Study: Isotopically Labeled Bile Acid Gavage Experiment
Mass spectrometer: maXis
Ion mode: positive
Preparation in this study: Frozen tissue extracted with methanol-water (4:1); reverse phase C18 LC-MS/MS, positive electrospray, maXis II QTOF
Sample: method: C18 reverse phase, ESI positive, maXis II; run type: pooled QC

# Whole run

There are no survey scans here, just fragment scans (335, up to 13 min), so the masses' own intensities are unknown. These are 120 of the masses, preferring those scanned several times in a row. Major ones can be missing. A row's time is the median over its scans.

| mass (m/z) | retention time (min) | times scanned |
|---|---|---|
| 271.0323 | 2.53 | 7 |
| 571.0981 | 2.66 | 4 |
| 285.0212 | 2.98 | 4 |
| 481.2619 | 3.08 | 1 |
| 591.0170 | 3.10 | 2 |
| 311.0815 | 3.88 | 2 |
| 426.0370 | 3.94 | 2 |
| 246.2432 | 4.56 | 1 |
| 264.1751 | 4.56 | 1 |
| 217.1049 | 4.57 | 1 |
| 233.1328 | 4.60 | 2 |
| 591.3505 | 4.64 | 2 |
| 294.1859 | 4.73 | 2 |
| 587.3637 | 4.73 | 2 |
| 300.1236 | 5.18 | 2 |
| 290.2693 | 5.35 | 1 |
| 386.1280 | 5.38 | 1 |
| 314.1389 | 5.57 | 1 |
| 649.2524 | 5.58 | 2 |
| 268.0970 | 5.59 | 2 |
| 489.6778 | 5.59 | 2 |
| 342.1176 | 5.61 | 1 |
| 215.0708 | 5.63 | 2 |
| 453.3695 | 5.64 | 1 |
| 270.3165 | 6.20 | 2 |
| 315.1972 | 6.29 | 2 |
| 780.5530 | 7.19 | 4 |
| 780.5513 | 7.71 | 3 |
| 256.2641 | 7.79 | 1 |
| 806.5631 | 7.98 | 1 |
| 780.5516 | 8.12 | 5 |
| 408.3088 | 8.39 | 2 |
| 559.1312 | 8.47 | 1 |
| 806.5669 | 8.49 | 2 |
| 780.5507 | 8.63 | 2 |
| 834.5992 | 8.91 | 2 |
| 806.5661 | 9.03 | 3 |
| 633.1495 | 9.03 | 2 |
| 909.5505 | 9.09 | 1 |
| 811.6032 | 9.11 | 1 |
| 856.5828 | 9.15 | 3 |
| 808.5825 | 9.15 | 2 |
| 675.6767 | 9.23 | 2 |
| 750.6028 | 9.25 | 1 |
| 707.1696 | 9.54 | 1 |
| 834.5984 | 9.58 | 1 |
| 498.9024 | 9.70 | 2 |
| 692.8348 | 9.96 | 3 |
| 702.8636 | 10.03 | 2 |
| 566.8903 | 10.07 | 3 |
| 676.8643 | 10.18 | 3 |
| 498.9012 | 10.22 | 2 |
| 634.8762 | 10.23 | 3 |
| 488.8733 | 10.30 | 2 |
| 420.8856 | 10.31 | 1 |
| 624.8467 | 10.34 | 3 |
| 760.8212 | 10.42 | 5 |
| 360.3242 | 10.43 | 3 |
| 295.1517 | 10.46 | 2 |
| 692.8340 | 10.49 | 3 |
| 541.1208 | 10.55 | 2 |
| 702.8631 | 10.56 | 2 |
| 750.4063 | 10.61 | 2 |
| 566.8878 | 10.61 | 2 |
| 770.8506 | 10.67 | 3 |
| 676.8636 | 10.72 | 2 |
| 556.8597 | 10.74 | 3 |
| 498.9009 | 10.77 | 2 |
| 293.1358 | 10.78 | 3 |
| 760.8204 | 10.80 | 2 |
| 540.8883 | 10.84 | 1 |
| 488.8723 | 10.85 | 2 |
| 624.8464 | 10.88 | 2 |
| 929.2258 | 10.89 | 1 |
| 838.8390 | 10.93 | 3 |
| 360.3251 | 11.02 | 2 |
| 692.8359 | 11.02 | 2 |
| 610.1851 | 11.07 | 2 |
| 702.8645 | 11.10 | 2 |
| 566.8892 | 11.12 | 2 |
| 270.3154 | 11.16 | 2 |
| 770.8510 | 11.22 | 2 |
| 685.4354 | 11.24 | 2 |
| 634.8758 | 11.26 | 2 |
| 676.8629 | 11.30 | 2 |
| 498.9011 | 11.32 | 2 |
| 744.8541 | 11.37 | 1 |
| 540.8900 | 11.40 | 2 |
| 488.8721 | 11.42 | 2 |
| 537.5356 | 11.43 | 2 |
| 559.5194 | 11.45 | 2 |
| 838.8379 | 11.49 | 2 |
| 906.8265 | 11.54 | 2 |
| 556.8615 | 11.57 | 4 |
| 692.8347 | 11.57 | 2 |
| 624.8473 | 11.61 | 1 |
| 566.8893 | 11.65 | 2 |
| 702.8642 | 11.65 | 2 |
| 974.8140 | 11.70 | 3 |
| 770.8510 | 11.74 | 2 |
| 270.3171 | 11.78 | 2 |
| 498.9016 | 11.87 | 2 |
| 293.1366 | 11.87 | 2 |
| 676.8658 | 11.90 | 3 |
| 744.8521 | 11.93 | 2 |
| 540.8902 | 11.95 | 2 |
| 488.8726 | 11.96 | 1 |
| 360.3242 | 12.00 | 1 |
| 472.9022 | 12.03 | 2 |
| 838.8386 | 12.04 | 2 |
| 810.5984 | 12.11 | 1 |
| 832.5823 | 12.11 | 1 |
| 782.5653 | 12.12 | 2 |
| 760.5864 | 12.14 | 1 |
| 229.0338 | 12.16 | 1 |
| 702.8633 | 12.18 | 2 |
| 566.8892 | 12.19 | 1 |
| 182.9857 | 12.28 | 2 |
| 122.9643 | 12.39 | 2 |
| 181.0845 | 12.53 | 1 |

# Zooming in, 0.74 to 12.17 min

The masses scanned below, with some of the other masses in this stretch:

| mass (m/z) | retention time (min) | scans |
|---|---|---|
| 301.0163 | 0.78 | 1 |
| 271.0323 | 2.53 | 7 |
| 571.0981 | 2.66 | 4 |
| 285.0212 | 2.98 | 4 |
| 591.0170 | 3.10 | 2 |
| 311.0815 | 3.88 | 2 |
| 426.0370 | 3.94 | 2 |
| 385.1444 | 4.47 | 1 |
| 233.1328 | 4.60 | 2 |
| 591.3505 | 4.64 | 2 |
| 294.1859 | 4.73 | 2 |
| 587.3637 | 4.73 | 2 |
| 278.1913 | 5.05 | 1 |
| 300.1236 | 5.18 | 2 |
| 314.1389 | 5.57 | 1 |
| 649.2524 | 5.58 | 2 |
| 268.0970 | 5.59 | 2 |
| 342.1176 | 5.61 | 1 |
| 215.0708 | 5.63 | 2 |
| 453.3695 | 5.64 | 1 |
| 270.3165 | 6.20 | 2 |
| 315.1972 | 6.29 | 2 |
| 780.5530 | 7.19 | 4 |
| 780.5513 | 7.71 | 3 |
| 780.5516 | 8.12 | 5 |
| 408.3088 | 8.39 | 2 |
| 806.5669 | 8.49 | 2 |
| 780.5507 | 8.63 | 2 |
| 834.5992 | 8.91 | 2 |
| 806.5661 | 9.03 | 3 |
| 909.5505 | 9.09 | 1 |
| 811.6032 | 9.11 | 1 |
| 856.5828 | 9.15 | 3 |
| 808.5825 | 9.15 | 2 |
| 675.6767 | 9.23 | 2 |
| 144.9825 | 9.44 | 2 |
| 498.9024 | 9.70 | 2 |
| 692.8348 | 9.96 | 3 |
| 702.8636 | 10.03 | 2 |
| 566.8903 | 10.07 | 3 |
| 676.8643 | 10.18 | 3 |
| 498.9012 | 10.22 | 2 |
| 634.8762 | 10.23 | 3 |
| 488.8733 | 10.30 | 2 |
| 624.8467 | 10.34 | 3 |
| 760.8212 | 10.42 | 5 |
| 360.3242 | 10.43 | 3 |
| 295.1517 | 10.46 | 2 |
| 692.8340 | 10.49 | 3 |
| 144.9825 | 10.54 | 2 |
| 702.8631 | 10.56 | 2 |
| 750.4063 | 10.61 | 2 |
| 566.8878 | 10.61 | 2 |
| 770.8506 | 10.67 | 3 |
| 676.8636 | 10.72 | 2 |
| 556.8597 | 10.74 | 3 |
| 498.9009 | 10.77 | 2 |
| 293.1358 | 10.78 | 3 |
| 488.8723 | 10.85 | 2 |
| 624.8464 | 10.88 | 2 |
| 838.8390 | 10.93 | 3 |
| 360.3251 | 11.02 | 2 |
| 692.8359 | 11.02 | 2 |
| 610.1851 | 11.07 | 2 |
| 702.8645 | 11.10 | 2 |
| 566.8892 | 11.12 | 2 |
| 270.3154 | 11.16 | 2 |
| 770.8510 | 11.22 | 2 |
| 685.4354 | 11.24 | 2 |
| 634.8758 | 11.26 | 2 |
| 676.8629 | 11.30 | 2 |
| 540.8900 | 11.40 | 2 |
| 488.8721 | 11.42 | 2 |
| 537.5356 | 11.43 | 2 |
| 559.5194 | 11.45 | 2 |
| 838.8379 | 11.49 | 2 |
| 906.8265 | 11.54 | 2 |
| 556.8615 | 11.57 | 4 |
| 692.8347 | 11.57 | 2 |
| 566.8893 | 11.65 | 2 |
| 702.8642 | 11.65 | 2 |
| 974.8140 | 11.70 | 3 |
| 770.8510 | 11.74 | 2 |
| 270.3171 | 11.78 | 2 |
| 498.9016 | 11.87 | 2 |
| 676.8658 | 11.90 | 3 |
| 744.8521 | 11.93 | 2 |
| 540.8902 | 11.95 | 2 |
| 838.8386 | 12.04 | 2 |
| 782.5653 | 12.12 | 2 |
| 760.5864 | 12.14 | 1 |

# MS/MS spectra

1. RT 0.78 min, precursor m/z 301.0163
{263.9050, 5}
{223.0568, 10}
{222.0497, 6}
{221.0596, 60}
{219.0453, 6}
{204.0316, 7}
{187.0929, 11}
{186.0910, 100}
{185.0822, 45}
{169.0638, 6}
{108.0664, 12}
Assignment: Precursor loses SO3 to 221.0596.

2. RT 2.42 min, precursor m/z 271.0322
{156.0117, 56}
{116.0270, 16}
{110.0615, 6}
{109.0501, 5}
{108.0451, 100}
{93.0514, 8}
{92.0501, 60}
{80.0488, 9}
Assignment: [M+H]+, C9H10N4O2S2, N(c1nnc(C)s1)S(=O)(=O)c1ccc(N)cc1, sulfamethizole [level 2].
Annotated peaks:
- 92.0501 C6H6N+
- 108.0451 C6H6NO+
- 116.0270 C3H6N3S+
- 156.0117 C6H6NO2S+

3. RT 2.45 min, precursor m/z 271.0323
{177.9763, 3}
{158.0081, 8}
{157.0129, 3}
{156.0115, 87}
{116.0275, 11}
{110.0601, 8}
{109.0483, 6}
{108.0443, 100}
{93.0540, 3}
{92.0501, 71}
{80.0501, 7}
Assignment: [M+H]+, C9H10N4O2S2, Cc1nnc(NS(=O)(=O)c2ccc(N)cc2)s1, sulfamethizole [level 2].
Annotated peaks:
- 92.0501 C6H6N+
- 108.0443 C6H6NO+
- 110.0601 C6H8NO+
- 116.0275 C3H6N3S+
- 156.0115 C6H6NO2S+

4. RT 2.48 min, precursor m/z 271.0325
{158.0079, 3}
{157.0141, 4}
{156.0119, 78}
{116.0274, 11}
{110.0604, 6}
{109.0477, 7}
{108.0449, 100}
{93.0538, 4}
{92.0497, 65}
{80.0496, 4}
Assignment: sulfamethizole, C9H10N4O2S2, [M+H]+, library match (level 2). SMILES Cc1nnc(NS(=O)(=O)c2ccc(N)cc2)s1.
Annotated peaks:
- 80.0496 C5H6N+
- 92.0497 C6H6N+
- 108.0449 C6H6NO+
- 110.0604 C6H8NO+
- 116.0274 C3H6N3S+
- 156.0119 C6H6NO2S+

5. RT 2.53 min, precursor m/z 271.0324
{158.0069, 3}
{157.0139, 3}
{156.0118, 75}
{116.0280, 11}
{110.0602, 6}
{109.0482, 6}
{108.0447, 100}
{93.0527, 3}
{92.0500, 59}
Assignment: Putatively sulfamethizole (C9H10N4O2S2, [M+H]+): Cc1nnc(NS(=O)(=O)c2ccc(N)cc2)s1.
Annotated peaks:
- 92.0500 C6H6N+
- 108.0447 C6H6NO+
- 110.0602 C6H8NO+
- 116.0280 C3H6N3S+
- 156.0118 C6H6NO2S+

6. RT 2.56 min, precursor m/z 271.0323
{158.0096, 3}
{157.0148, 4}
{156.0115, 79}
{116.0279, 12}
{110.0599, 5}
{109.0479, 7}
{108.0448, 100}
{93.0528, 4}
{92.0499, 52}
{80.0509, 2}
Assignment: Level 2: sulfamethizole | C9H10N4O2S2 | [M+H]+ | Cc1nnc(NS(=O)(=O)c2ccc(N)cc2)s1.
Annotated peaks:
- 92.0499 C6H6N+
- 108.0448 C6H6NO+
- 110.0599 C6H8NO+
- 116.0279 C3H6N3S+
- 156.0115 C6H6NO2S+

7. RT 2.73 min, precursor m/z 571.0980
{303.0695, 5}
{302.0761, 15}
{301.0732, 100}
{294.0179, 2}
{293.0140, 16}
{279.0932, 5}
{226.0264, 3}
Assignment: Tentative formulas, best first: C29H19N2O11+ 0.12.

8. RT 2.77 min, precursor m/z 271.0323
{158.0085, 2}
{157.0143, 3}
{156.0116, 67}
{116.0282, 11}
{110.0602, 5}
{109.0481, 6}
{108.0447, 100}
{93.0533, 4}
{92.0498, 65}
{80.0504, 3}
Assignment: Neutral formula C9H10N4O2S2 ([M+H]+); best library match sulfamethizole, SMILES Cc1nnc(NS(=O)(=O)c2ccc(N)cc2)s1.
Annotated peaks:
- 92.0498 C6H6N+
- 108.0447 C6H6NO+
- 110.0602 C6H8NO+
- 116.0282 C3H6N3S+
- 156.0116 C6H6NO2S+

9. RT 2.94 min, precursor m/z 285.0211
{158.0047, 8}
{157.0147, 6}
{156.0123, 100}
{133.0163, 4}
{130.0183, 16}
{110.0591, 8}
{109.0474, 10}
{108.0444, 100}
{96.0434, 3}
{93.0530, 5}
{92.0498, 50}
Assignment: Sulfachloropyridazine, C10H9ClN4O2S, [M+H]+, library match (level 2). SMILES Nc1ccc(S(=O)(=O)Nc2ccc(Cl)nn2)cc1.
Annotated peaks:
- 92.0498 C6H6N+
- 108.0444 C6H6NO+
- 156.0123 C6H6NO2S+

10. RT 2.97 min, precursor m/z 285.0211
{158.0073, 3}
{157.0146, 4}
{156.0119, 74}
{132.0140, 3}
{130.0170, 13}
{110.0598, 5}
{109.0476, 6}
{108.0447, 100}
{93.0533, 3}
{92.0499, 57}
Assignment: Level 2: Sulfachloropyridazine | C10H9ClN4O2S | [M+H]+ | n1nc(Cl)ccc1NS(=O)(=O)c1ccc(N)cc1.
Annotated peaks:
- 92.0499 C6H6N+
- 108.0447 C6H6NO+
- 110.0598 C6H8NO+
- 130.0170 C4H5ClN3+
- 156.0119 C6H6NO2S+

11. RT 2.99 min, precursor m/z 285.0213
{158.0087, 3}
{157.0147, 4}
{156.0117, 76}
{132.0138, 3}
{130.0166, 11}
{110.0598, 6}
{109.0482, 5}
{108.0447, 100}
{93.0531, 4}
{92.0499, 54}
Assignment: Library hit: Sulfachloropyridazine; C10H9ClN4O2S; [M+H]+; Nc1ccc(S(=O)(=O)Nc2ccc(Cl)nn2)cc1.
Annotated peaks:
- 92.0499 C6H6N+
- 108.0447 C6H6NO+
- 110.0598 C6H8NO+
- 130.0166 C4H5ClN3+
- 156.0117 C6H6NO2S+

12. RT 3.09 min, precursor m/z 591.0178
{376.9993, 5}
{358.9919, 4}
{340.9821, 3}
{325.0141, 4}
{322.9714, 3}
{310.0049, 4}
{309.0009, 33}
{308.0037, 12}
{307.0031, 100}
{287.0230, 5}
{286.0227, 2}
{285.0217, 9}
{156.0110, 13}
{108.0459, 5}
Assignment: Ion formula C20H18Cl2N8NaO4S2+; adduct and structure open.

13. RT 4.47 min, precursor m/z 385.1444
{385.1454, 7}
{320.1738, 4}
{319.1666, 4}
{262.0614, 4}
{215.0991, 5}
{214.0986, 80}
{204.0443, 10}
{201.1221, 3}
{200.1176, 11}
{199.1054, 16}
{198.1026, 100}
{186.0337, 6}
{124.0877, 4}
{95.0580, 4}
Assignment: Likely formula C18H20N6O2S ([M+H]+, ion C18H21N6O2S+).

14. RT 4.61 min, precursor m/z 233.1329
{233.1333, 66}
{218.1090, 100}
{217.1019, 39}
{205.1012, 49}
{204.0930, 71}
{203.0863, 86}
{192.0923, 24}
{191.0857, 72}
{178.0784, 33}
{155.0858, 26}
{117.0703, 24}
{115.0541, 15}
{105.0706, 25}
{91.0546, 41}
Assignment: Ion formula C18H17+; adduct and structure open.
Annotated peaks:
- 91.0546 C7H7+
- 105.0706 C8H9+
- 115.0541 C9H7+
- 117.0703 C9H9+
- 155.0858 C12H11+ (C6H6 lost)
- 178.0784 C14H10+•
- 191.0857 C15H11+ (C3H6 lost)
- 203.0863 C16H11+ (C2H6 lost)
- 204.0930 C16H12+•
- 205.1012 C16H13+ (C2H4 lost)
- 217.1019 C17H13+ (CH4 lost)
- 218.1090 C17H14+•
- 233.1333 C18H17+ (precursor)

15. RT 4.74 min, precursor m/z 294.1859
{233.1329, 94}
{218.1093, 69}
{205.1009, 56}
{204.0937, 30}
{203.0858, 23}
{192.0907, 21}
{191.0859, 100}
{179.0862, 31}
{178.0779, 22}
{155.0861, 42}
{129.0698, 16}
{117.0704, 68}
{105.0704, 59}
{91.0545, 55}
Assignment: Ion formula C20H24NO+; adduct and structure open.
Annotated peaks:
- 91.0545 C7H7+
- 105.0704 C8H9+
- 117.0704 C9H9+
- 129.0698 C10H9+
- 155.0861 C12H11+
- 178.0779 C14H10+•
- 179.0862 C14H11+
- 191.0859 C15H11+
- 204.0937 C16H12+•
- 205.1009 C16H13+ (C4H11NO lost)
- 218.1093 C17H14+•
- 233.1329 C18H17+ (C2H7NO lost)

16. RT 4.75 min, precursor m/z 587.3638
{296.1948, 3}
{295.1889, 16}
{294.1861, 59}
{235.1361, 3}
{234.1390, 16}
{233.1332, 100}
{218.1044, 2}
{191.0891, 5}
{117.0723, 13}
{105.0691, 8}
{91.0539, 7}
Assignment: Ion formula C40H47N2O2+; adduct and structure open.
Annotated peaks:
- 91.0539 C7H7+
- 233.1332 C18H17+
- 294.1861 C20H24NO+

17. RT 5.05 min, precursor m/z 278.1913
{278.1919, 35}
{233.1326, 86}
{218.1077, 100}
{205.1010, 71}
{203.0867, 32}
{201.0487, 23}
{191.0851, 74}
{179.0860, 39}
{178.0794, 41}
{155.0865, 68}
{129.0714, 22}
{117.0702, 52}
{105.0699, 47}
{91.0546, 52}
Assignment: Ion formula C20H24N+; adduct and structure open. Class: Dibenzocycloheptenes.
Annotated peaks:
- 91.0546 C7H7+
- 105.0699 C8H9+
- 117.0702 C9H9+
- 155.0865 C12H11+
- 179.0860 C14H11+ (C6H13N lost)
- 191.0851 C15H11+ (C5H13N lost)
- 205.1010 C16H13+ (C4H11N lost)
- 233.1326 C18H17+ (C2H7N lost)
- 278.1919 C20H24N+ (precursor)

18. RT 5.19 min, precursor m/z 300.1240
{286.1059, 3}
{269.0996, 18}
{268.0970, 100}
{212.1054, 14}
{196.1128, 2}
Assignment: Likely formula C17H17NO4 ([M+H]+, ion C17H18NO4+).
Possible structures for C17H17NO4 [M+H]+ (probability):
- COC(=O)c1cc2cc3c4c(c2oc1=O)CCCN4CCC3 (in silico), p=20%
- other, p=80%
Annotated peaks:
- 268.0970 C16H14NO3+ (CH4O lost)

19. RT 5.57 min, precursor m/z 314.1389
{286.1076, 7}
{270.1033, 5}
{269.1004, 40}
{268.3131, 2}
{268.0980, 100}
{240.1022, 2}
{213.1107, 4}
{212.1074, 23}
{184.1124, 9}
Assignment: [M+H]+ of C18H19NO4, probably Coumarin 314, CCOC(=O)c1cc2cc3c4c(c2oc1=O)CCCN4CCC3.
Possible structures for C18H19NO4 [M+H]+ (probability):
- Coumarin 314, CCOC(=O)c1cc2cc3c4c(c2oc1=O)CCCN4CCC3, p=87%
- other, p=13%
Annotated peaks:
- 184.1124 C13H14N+
- 212.1074 C14H14NO+
- 268.0980 C16H14NO3+ (C2H6O lost)
- 286.1076 C16H16NO4+ (C2H4 lost)

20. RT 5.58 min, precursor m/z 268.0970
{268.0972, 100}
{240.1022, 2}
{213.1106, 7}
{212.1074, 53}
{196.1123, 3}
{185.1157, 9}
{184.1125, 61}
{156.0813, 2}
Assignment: Ion formula C16H14NO3+; adduct and structure open. Class: Coumarins and derivatives. Possibly formed in the source.
Annotated peaks:
- 184.1125 C13H14N+ (C3O3 lost)
- 196.1123 C14H14N+ (C2O3 lost)
- 212.1074 C14H14NO+ (C2O2 lost)
- 268.0972 C16H14NO3+ (precursor)

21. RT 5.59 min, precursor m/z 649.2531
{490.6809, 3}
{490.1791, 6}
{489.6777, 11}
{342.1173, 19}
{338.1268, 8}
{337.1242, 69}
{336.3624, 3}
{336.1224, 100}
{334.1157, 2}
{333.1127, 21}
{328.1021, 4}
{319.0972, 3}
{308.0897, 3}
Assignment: Comes out with scan 19, and the two masses fit one molecule, C18H19NO4, as [M+H]+ there and [2M+Na]+ here. So this ion is probably C36H38N2NaO8+.
Annotated peaks:
- 333.1127 C21H17O4+
- 337.1242 C24H17O2+

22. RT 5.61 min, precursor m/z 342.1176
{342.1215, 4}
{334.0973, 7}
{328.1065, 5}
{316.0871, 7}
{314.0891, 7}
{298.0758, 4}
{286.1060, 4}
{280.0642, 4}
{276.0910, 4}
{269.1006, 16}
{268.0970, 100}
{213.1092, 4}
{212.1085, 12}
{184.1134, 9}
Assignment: Likely metal adduct ion.

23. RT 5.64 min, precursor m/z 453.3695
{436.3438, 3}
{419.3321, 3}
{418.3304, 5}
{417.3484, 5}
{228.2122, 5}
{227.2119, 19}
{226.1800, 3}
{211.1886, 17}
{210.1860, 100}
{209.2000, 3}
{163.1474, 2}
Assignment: Tentative composition C26H49N2O4+.
Annotated peaks:
- 210.1860 C13H24NO+
- 227.2119 C13H27N2O+
- 417.3484 C26H45N2O2+ (2 H2O lost)
- 418.3304 C26H44NO3+ (H2O + NH3 lost)

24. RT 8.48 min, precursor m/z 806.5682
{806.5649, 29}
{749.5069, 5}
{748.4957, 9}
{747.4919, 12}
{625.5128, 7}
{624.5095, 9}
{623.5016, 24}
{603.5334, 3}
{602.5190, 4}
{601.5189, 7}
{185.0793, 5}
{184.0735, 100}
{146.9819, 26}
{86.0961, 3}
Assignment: Likely formula C46H80NO8P ([M+H]+, ion C46H81NO8P+).
Annotated peaks:
- 184.0735 C5H15NO4P+
- 601.5189 C39H69O4+
- 748.4957 C42H71NO8P+ (C4H10 lost)
- 806.5649 C46H81NO8P+ (precursor)

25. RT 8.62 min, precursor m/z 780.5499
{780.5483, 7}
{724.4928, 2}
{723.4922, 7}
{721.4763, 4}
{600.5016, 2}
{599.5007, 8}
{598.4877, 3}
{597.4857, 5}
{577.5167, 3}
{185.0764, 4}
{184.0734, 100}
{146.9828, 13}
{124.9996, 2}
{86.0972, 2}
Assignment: Tentative composition C42H80NNaO8P+. Class: Glycerophospholipids.
Annotated peaks:
- 146.9828 C2H5NaO4P+
- 599.5007 C37H68NaO4+
- 723.4922 C39H73NaO8P+ (C3H7N lost)
- 780.5483 C42H80NNaO8P+ (precursor)

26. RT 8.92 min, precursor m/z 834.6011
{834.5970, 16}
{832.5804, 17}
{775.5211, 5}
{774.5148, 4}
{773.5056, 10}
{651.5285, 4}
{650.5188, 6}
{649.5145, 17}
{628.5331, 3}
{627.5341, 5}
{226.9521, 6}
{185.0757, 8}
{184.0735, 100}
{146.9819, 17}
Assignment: Lipid PC 40:6 (C48H84NO8P, [M+H]+); chains and positions are not fixed.
Annotated peaks:
- 184.0735 C5H15NO4P+
- 627.5341 C41H71O4+
- 834.5970 C48H85NO8P+ (precursor)

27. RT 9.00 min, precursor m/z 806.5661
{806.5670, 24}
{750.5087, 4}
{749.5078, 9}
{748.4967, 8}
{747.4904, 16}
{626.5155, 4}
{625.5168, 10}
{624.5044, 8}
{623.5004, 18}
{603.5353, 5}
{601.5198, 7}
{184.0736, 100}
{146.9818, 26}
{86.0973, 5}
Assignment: Likely formula C46H80NO8P ([M+H]+, ion C46H81NO8P+).
Annotated peaks:
- 86.0973 C5H12N+
- 184.0736 C5H15NO4P+
- 601.5198 C39H69O4+
- 603.5353 C39H71O4+
- 623.5004 C34H72O7P+
- 625.5168 C34H74O7P+
- 806.5670 C46H81NO8P+ (precursor)

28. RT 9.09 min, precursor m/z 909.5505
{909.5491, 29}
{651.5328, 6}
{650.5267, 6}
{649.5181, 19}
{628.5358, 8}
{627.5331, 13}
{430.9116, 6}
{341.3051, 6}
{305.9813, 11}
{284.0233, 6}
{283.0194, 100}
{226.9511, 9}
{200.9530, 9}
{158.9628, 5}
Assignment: Likely formula C47H83O13P ([M+Na]+, ion C47H83NaO13P+). This scan alone may not settle the call.
Annotated peaks:
- 283.0194 C6H13NaO9P+
- 341.3051 C21H41O3+
- 909.5491 C47H83NaO13P+ (precursor)

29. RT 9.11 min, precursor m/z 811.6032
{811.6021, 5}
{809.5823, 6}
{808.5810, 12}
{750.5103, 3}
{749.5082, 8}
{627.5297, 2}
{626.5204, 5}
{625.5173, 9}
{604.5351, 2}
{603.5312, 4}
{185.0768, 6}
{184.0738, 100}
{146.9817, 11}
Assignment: Probably PC 38:4, C46H84NO8P, as [M+H]+. What was isolated is the M+1 isotope of that ion.

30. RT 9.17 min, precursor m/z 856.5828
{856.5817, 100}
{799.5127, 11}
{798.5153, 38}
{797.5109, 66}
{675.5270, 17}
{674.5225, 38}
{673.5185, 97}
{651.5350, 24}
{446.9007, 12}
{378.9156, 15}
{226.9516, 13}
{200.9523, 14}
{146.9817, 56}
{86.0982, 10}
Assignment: Tentatively the lipid PC 40:6 (C48H84NO8P, [M+Na]+).
Annotated peaks:
- 146.9817 C2H5NaO4P+
- 797.5109 C45H75NaO8P+ (C3H9N lost)
- 798.5153 C45H76NaO8P+•
- 856.5817 C48H84NNaO8P+ (precursor)

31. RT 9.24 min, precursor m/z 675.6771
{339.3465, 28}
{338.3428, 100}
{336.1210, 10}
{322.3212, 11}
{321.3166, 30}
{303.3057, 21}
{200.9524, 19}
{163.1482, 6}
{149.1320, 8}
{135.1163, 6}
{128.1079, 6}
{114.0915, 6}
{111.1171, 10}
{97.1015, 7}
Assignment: Ion formula C44H87N2O2+; adduct and structure open.
Annotated peaks:
- 97.1015 C7H13+
- 111.1171 C8H15+
- 114.0915 C6H12NO+
- 128.1079 C7H14NO+
- 135.1163 C10H15+
- 149.1320 C11H17+
- 163.1482 C12H19+
- 303.3057 C22H39+
- 321.3166 C22H41O+
- 338.3428 C22H44NO+

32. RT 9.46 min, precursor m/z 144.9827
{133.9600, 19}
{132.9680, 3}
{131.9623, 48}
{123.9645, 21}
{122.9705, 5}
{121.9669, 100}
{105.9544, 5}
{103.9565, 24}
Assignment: Likely inorganic or metal-containing ion.

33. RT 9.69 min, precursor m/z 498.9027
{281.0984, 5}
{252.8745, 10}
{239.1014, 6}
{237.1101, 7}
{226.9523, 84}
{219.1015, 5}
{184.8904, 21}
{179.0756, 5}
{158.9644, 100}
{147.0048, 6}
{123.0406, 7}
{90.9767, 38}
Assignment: Likely salt cluster ion.

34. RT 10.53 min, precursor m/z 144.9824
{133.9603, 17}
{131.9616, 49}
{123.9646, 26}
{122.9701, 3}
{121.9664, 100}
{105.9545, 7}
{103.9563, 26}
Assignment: Likely inorganic or metal-containing ion.

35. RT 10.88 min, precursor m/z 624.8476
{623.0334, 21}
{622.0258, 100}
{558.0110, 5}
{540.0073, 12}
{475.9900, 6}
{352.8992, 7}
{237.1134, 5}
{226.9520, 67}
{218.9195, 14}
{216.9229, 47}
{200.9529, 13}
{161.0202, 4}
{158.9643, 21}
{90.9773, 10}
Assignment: Likely inorganic or metal-containing ion. This scan alone may not settle the call.

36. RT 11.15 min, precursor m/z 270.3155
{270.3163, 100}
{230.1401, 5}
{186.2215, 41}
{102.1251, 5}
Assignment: Ion formula C18H40N+; adduct and structure open. Class: Organonitrogen compounds.
Annotated peaks:
- 186.2215 C12H28N+ (C6H12 lost)
- 270.3163 C18H40N+ (precursor)

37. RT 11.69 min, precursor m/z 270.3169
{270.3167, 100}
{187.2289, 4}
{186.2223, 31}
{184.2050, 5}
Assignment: Ion formula C18H40N+; adduct and structure open.
Annotated peaks:
- 186.2223 C12H28N+ (C6H12 lost)
- 270.3167 C18H40N+ (precursor)

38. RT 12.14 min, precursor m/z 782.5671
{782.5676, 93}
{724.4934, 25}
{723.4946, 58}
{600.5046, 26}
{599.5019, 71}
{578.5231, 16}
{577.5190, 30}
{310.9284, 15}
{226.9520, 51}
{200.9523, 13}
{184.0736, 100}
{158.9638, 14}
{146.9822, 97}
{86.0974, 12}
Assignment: Tentative composition C42H82NNaO8P+. Class: Glycerophospholipids.
Annotated peaks:
- 86.0974 C5H12N+
- 146.9822 C2H5NaO4P+
- 723.4946 C39H73NaO8P+ (C3H9N lost)
- 724.4934 C38H72NNaO8P+ (C4H10 lost)
- 782.5676 C42H82NNaO8P+ (precursor)

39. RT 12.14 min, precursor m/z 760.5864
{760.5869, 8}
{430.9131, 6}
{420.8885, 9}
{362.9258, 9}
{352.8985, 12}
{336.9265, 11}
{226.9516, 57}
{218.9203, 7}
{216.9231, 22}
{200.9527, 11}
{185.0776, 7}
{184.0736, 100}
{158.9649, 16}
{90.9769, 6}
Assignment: PC 34:1, C42H82NO8P, [M+H]+; phosphatidylcholine by its class-specific fragments.
Annotated peaks:
- 184.0736 C5H15NO4P+
- 760.5869 C42H83NO8P+ (precursor)

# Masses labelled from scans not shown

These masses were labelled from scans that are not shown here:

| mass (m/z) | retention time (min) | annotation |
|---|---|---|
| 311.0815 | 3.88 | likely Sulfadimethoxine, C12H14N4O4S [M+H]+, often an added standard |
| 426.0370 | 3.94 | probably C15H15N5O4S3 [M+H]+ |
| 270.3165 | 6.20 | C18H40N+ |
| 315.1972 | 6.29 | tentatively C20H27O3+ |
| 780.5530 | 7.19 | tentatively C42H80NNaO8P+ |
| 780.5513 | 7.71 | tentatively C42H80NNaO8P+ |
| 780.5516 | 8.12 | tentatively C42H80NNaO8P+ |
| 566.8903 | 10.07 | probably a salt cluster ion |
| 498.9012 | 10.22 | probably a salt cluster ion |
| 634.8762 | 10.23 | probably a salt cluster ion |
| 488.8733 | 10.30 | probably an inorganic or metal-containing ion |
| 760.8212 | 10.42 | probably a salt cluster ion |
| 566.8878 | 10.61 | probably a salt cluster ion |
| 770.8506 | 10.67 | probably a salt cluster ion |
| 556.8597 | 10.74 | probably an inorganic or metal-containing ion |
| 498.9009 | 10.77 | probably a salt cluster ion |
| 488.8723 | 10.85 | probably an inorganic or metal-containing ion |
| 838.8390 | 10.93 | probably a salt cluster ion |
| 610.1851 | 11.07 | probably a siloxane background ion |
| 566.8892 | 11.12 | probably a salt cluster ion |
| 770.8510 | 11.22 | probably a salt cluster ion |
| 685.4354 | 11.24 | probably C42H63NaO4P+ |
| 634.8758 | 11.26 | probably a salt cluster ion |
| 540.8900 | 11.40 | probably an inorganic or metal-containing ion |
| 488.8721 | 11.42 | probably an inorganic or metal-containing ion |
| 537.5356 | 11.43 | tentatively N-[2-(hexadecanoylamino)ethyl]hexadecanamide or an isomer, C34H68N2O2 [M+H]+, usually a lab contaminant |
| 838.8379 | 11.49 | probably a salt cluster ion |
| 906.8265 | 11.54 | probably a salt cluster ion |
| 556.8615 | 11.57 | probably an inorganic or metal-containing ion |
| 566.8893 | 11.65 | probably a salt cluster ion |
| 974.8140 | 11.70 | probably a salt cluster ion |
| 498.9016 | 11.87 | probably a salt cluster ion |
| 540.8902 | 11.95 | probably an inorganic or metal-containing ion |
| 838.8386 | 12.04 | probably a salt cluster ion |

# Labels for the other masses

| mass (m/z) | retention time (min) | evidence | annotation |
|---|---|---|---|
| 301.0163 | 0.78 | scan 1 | not assigned |
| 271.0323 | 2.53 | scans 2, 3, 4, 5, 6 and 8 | putatively sulfamethizole, C9H10N4O2S2 [M+H]+, often an added standard |
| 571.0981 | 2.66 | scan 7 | not assigned |
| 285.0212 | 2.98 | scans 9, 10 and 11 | putatively Sulfachloropyridazine, C10H9ClN4O2S [M+H]+, often an added standard |
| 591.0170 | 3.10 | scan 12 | C20H18Cl2N8NaO4S2+ |
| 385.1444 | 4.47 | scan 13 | probably C18H20N6O2S [M+H]+ |
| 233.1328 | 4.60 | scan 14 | C18H17+ |
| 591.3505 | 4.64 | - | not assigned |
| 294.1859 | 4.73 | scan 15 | C20H24NO+ |
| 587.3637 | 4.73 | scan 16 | C40H47N2O2+ |
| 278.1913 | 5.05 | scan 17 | C20H24N+ |
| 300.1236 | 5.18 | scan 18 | probably C17H17NO4 [M+H]+ |
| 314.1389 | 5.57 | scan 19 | likely Coumarin 314, C18H19NO4 [M+H]+, usually a lab contaminant |
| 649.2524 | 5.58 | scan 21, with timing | probably [2M+Na]+ of the molecule that gives 314.1389 (likely Coumarin 314), usually a lab contaminant |
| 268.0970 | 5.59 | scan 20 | C16H14NO3+ |
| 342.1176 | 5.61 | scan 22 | probably a metal adduct ion |
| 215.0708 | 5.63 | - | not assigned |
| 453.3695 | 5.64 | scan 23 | tentatively C26H49N2O4+ |
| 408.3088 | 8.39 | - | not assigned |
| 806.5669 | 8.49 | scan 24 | probably C46H80NO8P [M+H]+ |
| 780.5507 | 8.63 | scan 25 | tentatively C42H80NNaO8P+ |
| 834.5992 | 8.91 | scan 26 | PC 40:6, C48H84NO8P [M+H]+ |
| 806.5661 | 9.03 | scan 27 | probably C46H80NO8P [M+H]+ |
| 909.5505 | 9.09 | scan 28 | probably C47H83O13P [M+Na]+ |
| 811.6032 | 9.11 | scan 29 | perhaps an isotope peak of C46H85NO8P+ |
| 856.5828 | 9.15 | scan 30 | tentatively PC 40:6, C48H84NO8P [M+Na]+ |
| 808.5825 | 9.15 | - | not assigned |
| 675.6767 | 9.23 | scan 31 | C44H87N2O2+ |
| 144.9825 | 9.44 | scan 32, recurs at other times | probably an inorganic or metal-containing ion (perhaps background, or a peak's tail) |
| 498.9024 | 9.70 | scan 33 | probably a salt cluster ion |
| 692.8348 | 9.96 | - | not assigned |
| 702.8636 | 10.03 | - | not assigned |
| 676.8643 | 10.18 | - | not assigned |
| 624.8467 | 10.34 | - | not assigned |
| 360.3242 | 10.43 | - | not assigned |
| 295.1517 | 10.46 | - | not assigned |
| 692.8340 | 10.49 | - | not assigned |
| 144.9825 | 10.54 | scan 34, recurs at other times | probably an inorganic or metal-containing ion (perhaps background, or a peak's tail) |
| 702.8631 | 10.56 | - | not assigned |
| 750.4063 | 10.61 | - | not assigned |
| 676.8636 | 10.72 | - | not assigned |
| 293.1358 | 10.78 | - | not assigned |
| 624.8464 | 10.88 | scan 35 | probably an inorganic or metal-containing ion |
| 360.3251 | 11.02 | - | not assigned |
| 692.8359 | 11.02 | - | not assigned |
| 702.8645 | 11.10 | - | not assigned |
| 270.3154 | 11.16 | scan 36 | C18H40N+ |
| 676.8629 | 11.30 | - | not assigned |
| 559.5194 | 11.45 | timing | probably [M+Na]+ of the molecule that gives 537.5356 (tentatively N-[2-(hexadecanoylamino)ethyl]hexadecanamide or an isomer), usually a lab contaminant |
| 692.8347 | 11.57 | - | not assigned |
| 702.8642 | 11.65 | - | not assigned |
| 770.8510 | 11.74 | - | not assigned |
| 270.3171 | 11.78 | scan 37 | C18H40N+ |
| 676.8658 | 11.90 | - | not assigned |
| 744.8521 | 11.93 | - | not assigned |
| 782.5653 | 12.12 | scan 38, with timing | probably [M+Na]+ of the molecule that gives 760.5864 (PC 34:1) |
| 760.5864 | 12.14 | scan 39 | PC 34:1, C42H82NO8P [M+H]+ |

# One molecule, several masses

- At 5.57 min, 2 masses probably come from one molecule, likely Coumarin 314 (C18H19NO4), usually a lab contaminant: 314.1389 [M+H]+ and 649.2524 [2M+Na]+.
- At 11.43 min, 2 masses probably come from one molecule, tentatively N-[2-(hexadecanoylamino)ethyl]hexadecanamide or an isomer (C34H68N2O2), usually a lab contaminant: 537.5356 [M+H]+ and 559.5194 [M+Na]+.
- At 12.14 min, 2 masses probably come from one molecule, PC 34:1 (C42H82NO8P): 760.5864 [M+H]+ and 782.5653 [M+Na]+.